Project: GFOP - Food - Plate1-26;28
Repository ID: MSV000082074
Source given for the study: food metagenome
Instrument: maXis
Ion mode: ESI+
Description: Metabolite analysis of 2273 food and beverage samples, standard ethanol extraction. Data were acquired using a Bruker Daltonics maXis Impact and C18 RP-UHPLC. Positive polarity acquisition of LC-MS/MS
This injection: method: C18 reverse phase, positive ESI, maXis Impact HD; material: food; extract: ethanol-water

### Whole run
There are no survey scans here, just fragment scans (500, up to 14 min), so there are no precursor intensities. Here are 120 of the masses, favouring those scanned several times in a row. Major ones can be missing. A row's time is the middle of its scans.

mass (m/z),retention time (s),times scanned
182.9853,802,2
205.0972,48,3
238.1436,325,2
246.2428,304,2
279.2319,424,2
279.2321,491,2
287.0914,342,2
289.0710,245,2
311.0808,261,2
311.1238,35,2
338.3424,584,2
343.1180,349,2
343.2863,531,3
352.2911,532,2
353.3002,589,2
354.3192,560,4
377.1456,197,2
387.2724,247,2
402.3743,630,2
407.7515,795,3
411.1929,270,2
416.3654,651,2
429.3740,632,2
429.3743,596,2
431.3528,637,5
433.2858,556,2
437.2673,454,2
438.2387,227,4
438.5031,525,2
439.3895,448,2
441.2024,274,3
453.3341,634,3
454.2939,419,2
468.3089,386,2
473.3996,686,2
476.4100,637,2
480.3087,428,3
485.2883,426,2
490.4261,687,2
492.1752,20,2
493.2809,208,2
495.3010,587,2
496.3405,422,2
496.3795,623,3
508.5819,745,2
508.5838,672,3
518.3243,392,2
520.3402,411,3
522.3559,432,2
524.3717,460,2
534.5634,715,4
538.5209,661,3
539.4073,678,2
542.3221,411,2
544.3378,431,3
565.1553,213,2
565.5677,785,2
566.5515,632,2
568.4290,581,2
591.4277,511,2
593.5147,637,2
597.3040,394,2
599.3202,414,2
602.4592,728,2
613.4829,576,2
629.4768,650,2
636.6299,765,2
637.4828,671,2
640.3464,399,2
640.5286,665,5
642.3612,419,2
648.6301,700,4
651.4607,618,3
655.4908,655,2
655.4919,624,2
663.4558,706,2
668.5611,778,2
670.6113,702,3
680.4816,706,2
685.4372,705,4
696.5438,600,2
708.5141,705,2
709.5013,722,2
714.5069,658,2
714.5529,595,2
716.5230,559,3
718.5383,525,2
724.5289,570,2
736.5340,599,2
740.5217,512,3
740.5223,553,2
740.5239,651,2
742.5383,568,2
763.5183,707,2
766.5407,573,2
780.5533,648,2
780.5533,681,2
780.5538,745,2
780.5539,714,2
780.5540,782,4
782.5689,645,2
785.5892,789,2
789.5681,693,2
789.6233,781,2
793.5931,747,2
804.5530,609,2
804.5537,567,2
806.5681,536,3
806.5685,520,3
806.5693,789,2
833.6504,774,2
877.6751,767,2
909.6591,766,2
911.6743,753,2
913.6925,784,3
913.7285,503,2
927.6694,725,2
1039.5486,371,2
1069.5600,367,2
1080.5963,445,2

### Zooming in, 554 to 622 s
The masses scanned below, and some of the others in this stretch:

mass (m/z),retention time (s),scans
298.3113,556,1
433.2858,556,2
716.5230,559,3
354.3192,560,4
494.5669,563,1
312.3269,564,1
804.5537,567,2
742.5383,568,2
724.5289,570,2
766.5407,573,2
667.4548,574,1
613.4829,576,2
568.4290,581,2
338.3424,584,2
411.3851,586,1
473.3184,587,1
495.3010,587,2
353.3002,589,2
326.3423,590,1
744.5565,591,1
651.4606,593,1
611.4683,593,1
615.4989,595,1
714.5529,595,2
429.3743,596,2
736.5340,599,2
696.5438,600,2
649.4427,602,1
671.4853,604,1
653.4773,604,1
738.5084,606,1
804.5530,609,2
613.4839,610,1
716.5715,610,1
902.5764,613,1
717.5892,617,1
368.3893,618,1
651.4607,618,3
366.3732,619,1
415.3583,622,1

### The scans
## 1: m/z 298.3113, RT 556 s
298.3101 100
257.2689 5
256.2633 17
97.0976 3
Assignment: Ion C19H40NO+, likely [M+H]+ of C19H39NO; structure open. Estimated probability 0.93.
Peak formulas, by exact mass:
256.2633 C16H34NO+ (loss of C3H6)
298.3101 C19H40NO+ (precursor)
Chance of each structure for C19H39NO [M+H]+:
Palmitoylisopropylamide, CCCCCCCCCCCCCCCC(=O)NC(C)C: 28%
not listed: 72%

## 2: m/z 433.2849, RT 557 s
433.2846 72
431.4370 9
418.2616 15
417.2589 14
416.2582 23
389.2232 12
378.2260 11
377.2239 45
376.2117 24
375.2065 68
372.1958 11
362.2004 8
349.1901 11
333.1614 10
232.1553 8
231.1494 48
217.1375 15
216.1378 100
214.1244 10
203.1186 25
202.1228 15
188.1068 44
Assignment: Likely CCOc1ccc2c(c1)C(C)=CC(C)(C)N2c1cc(OCC)cc2c1NC(C)(C)C=C2C (C28H36N2O2, [M+H]+). Estimated probability 0.72.
Peak formulas, by exact mass:
188.1068 C12H14NO+
202.1228 C13H16NO+
203.1186 C12H15N2O+
216.1378 C14H18NO+
231.1494 C14H19N2O+
333.1614 C21H21N2O2+
349.1901 C22H25N2O2+ (loss of C6H12)
375.2065 C24H27N2O2+ (loss of C4H10)
377.2239 C24H29N2O2+ (loss of C4H8)
389.2232 C25H29N2O2+ (loss of C3H8)
416.2582 C28H34NO2+ (loss of NH3)
418.2616 C27H34N2O2+•
433.2846 C28H37N2O2+ (precursor)
Chance of each structure for C28H36N2O2 [M+H]+:
CCOc1ccc2c(c1)C(C)=CC(C)(C)N2c1cc(OCC)cc2c1NC(C)(C)C=C2C: 72%
not listed: 28%

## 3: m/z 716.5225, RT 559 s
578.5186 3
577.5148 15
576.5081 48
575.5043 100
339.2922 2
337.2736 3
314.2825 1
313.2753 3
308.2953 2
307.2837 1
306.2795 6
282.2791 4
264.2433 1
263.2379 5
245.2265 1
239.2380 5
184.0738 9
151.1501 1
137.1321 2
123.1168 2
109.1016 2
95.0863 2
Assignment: The ion is C39H75NO8P+. Estimated probability 1.00.
Peak formulas, by exact mass:
184.0738 C5H15NO4P+
239.2380 C16H31O+
263.2379 C18H31O+
282.2791 C18H36NO+
306.2795 C20H36NO+
575.5043 C37H67O4+

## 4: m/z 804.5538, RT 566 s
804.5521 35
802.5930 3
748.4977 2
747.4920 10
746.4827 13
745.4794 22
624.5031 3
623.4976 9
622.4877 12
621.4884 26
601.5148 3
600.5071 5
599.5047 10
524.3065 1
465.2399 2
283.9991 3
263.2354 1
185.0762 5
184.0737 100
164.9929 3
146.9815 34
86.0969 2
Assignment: The ion is C44H80NNaO8P+. Estimated probability 0.98. Class: Glycerophospholipids.
Peak formulas, by exact mass:
146.9815 C2H5NaO4P+
745.4794 C41H71NaO8P+ (loss of C3H9N)
747.4920 C41H73NaO8P+ (loss of C3H7N)
804.5521 C44H80NNaO8P+ (precursor)

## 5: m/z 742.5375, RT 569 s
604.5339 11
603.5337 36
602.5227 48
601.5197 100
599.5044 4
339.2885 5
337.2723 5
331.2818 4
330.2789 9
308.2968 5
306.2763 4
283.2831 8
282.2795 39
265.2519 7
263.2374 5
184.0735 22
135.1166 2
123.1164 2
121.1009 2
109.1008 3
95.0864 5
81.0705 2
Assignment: The ion is C41H77NO8P+. Estimated probability 0.99.
Peak formulas, by exact mass:
95.0864 C7H11+
184.0735 C5H15NO4P+
263.2374 C18H31O+
265.2519 C18H33O+
282.2795 C18H36NO+
330.2789 C22H36NO+
339.2885 C21H39O3+
601.5197 C39H69O4+
603.5337 C39H71O4+

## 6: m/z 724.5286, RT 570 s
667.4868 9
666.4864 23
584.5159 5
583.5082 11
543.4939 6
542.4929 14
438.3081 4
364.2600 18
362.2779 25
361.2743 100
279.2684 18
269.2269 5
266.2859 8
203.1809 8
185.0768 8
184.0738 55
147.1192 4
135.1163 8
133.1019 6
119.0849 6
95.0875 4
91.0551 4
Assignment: The ion is C41H75NO7P+. Estimated probability 0.99.
Peak formulas, by exact mass:
91.0551 C7H7+
119.0849 C9H11+
133.1019 C10H13+
135.1163 C10H15+
184.0738 C5H15NO4P+
266.2859 C18H36N+
269.2269 C20H29+
279.2684 C19H35O+
361.2743 C23H37O3+
364.2600 C22H36O4+•
542.4929 C36H64NO2+
583.5082 C39H67O3+
584.5159 C35H71NO3P+
666.4864 C38H69NO6P+ (loss of C3H6O)

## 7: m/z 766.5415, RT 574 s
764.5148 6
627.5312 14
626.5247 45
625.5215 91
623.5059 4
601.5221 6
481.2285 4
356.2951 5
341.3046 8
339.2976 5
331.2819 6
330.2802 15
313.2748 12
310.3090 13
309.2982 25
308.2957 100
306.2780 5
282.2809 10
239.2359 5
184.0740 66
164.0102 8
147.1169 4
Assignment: Tentative composition C43H77NO8P+. Estimated probability 0.78. Class: Glycerophospholipids.
Peak formulas, by exact mass:
164.0102 C4H7NO4P+
184.0740 C5H15NO4P+
282.2809 C18H36NO+
308.2957 C20H38NO+
313.2748 C19H37O3+
330.2802 C22H36NO+
341.3046 C21H41O3+
356.2951 C24H38NO+
601.5221 C39H69O4+
625.5215 C41H69O4+

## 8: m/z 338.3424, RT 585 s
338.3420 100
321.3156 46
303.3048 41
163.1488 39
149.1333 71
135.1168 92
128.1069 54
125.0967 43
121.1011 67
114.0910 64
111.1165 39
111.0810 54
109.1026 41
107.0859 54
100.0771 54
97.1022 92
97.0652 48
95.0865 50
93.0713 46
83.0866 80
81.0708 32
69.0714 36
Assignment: Ion C22H44NO+, likely [M+H]+ of C22H43NO; structure open. Estimated probability 0.97.
Peak formulas, by exact mass:
81.0708 C6H9+
83.0866 C6H11+
95.0865 C7H11+
97.0652 C6H9O+
97.1022 C7H13+
107.0859 C8H11+
111.0810 C7H11O+
111.1165 C8H15+
114.0910 C6H12NO+
121.1011 C9H13+
125.0967 C8H13O+
128.1069 C7H14NO+
135.1168 C10H15+
149.1333 C11H17+
163.1488 C12H19+
303.3048 C22H39+ (loss of H2O + NH3)
321.3156 C22H41O+ (loss of NH3)
338.3420 C22H44NO+ (precursor)

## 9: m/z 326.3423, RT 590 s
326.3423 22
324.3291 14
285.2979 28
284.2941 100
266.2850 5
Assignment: Ion C21H44NO+, likely [M+H]+ of C21H43NO; structure open. Estimated probability 0.95.
Peak formulas, by exact mass:
266.2850 C18H36N+ (loss of C3H8O)
284.2941 C18H38NO+ (loss of C3H6)
326.3423 C21H44NO+ (precursor)

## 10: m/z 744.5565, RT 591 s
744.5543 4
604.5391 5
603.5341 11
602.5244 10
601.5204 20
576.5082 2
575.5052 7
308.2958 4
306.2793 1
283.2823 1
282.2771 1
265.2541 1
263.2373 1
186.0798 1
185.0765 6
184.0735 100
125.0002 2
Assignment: The ion is C41H79NO8P+. Estimated probability 0.99.
Peak formulas, by exact mass:
184.0735 C5H15NO4P+
308.2958 C20H38NO+
575.5052 C37H67O4+
601.5204 C39H69O4+
603.5341 C39H71O4+
744.5543 C41H79NO8P+ (precursor)

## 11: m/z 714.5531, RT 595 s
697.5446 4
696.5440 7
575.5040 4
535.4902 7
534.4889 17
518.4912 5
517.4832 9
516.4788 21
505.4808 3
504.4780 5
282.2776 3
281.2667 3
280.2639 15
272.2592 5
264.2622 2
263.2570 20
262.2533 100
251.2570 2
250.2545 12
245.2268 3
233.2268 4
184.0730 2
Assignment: A weak lead: HexCer 34:2;O3, C40H75NO9, [M+H]+. Estimated probability 0.53.
Peak formulas, by exact mass:
250.2545 C17H32N+
262.2533 C18H32N+
272.2592 C16H34NO2+
280.2639 C18H34NO+
504.4780 C33H62NO2+
516.4788 C34H62NO2+
534.4889 C34H64NO3+
575.5040 C37H67O4+
696.5440 C40H74NO8+ (loss of H2O)

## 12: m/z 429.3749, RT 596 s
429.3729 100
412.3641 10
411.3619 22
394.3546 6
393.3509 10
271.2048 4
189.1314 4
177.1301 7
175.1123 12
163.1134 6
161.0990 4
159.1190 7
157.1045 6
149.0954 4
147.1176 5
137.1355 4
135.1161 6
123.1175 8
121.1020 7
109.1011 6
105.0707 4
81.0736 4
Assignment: Tentative composition C29H49O2+. This scan alone may not settle the call. Estimated probability 0.88.
Peak formulas, by exact mass:
105.0707 C8H9+
109.1011 C8H13+
121.1020 C9H13+
123.1175 C9H15+
135.1161 C10H15+
147.1176 C11H15+
149.0954 C10H13O+
175.1123 C12H15O+
393.3509 C29H45+ (loss of 2 H2O)
411.3619 C29H47O+ (loss of H2O)
429.3729 C29H49O2+ (precursor)

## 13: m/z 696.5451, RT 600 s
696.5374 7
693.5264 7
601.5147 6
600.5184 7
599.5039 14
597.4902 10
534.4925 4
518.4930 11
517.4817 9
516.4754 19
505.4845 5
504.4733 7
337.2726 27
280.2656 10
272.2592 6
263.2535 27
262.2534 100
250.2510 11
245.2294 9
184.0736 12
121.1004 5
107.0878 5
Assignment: Comes out with scan 11, and together they fit one molecule, C40H75NO9, as [M+H]+ there and [M+H-H2O]+ here. Going by this scan only: A weak lead: HexCer 34:3;O2, C40H73NO8, [M+H]+. Estimated probability 0.64.
Peak formulas, by exact mass:
121.1004 C9H13+
262.2534 C18H32N+
272.2592 C16H34NO2+
517.4817 C31H65O5+
518.4930 C34H64NO2+
597.4902 C39H65O4+
599.5039 C39H67O4+
600.5184 C35H70NO6+ (loss of C5H4O2)
696.5374 C40H74NO8+ (precursor)

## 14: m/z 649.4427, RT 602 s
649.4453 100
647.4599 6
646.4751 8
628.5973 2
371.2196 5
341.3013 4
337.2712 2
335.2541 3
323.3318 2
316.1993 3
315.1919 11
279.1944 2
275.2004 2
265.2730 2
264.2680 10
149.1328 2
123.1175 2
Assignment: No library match. No formula scored well. Small ions: 149.1328 C11H17+, 123.1175 C9H15+.

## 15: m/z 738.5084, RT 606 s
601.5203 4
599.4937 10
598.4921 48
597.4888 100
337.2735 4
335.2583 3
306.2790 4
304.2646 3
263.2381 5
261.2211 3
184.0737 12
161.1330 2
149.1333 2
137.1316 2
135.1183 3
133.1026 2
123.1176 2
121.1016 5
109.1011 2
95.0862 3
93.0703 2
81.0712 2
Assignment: The ion is C41H73NO8P+. Estimated probability 1.00.
Peak formulas, by exact mass:
121.1016 C9H13+
184.0737 C5H15NO4P+
263.2381 C18H31O+
306.2790 C20H36NO+
597.4888 C39H65O4+

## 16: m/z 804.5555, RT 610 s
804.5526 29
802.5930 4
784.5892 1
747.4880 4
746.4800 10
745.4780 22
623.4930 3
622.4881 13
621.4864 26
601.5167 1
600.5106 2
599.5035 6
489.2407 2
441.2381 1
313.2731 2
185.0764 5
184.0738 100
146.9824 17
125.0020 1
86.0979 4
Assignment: [M+H]+ of PC 38:7, C46H78NO8P. Estimated probability 0.94.
Peak formulas, by exact mass:
184.0738 C5H15NO4P+
599.5035 C39H67O4+
804.5526 C46H79NO8P+ (precursor)

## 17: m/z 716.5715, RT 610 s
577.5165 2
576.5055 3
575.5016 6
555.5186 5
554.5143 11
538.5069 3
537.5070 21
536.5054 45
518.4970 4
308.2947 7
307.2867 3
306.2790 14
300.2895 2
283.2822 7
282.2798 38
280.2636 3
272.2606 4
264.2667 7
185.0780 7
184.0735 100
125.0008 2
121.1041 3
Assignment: Tentative composition C39H79N3O6P+. Another ion of the same compound would help confirm this. Estimated probability 0.63.
Peak formulas, by exact mass:
184.0735 C5H15NO4P+
282.2798 C18H36NO+
306.2790 C20H36NO+
308.2947 C20H38NO+

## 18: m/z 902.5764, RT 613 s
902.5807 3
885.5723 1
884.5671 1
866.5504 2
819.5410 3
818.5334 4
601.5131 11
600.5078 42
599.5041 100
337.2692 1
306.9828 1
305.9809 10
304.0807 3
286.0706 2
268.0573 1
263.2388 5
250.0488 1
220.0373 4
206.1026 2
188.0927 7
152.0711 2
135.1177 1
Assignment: The ion is C47H85NO13P+. Estimated probability 0.98.
Peak formulas, by exact mass:
188.0927 C8H14NO4+
220.0373 C7H11NO5P+
599.5041 C39H67O4+
818.5334 C46H77NO9P+
902.5807 C47H85NO13P+ (precursor)

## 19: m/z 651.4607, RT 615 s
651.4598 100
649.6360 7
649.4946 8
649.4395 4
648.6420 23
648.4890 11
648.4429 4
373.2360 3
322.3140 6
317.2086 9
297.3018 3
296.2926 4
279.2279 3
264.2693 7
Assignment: Tentative composition C39H64NaO6+. This scan alone may not settle the call.

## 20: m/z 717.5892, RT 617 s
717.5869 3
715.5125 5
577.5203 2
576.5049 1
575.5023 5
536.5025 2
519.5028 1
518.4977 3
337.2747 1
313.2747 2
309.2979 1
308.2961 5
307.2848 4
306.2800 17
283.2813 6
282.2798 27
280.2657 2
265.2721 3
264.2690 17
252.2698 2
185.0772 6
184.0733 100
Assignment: Lipid: SM 35:1;O2 (C40H81N2O6P, [M+H]+). Sum composition; the individual chains are not resolved.
Peak formulas, by exact mass:
184.0733 C5H15NO4P+
264.2690 C18H34N+
282.2798 C18H36NO+
306.2800 C20H36NO+
308.2961 C20H38NO+
717.5869 C40H82N2O6P+ (precursor)

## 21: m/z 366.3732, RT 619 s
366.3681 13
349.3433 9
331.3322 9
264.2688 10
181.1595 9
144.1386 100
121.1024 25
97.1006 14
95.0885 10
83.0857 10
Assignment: The ion is C24H48NO+. Estimated probability 0.93.
Peak formulas, by exact mass:
83.0857 C6H11+
97.1006 C7H13+
144.1386 C8H18NO+
181.1595 C12H21O+
264.2688 C18H34N+

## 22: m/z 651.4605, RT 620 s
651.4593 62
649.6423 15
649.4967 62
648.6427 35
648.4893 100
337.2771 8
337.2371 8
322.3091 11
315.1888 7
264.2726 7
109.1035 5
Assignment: Tentative composition C39H64NaO6+. This scan alone may not settle the call. Much of the strong signal is not assigned to this ion.

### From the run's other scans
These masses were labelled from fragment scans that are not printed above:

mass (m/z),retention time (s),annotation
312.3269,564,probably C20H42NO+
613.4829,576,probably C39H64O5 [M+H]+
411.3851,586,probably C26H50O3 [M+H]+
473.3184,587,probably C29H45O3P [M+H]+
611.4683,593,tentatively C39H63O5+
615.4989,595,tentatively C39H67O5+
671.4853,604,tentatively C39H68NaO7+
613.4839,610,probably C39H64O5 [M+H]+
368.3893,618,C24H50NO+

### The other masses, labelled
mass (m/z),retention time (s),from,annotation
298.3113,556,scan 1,probably C19H39NO [M+H]+
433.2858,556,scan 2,"likely CCOc1ccc2c(c1)C(C)=CC(C)(C)N2c1cc(OCC)cc2c1NC(C)(C)C=C2C, C28H36N2O2 [M+H]+, usually a lab contaminant"
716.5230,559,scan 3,C39H75NO8P+
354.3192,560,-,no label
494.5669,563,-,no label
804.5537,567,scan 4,C44H80NNaO8P+
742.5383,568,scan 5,C41H77NO8P+
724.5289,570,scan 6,C41H75NO7P+
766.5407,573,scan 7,tentatively C43H77NO8P+
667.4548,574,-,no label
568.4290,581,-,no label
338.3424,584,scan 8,probably C22H43NO [M+H]+
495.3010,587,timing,probably [M+Na]+ of the molecule that gives 473.3184 (C29H45O3P)
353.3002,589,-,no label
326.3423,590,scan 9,probably C21H43NO [M+H]+
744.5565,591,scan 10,C41H79NO8P+
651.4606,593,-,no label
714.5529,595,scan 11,"tentatively HexCer 34:2;O3, C40H75NO9 [M+H]+"
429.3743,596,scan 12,tentatively C29H49O2+
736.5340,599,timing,probably [M+Na]+ of the molecule that gives 714.5529 (tentatively HexCer 34:2;O3)
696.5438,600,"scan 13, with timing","tentatively HexCer 34:3;O2, C40H73NO8 [M+H]+, though it may just be [M+H-H2O]+ of the molecule that gives 714.5529 (tentatively HexCer 34:2;O3)"
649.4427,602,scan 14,no label
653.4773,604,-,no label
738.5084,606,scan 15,C41H73NO8P+
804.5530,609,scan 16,"PC 38:7, C46H78NO8P [M+H]+"
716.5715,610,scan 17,tentatively C39H79N3O6P+
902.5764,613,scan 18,C47H85NO13P+
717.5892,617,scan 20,"SM 35:1;O2, C40H81N2O6P [M+H]+"
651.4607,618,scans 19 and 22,tentatively C39H64NaO6+
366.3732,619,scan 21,C24H48NO+
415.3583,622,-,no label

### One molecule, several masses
- At 587 s, 2 masses probably come from one molecule, C29H45O3P: 473.3184 [M+H]+ and 495.3010 [M+Na]+.
- At 595 s, 2 masses probably come from one molecule, tentatively HexCer 34:2;O3 (C40H75NO9): 714.5529 [M+H]+ and 736.5340 [M+Na]+.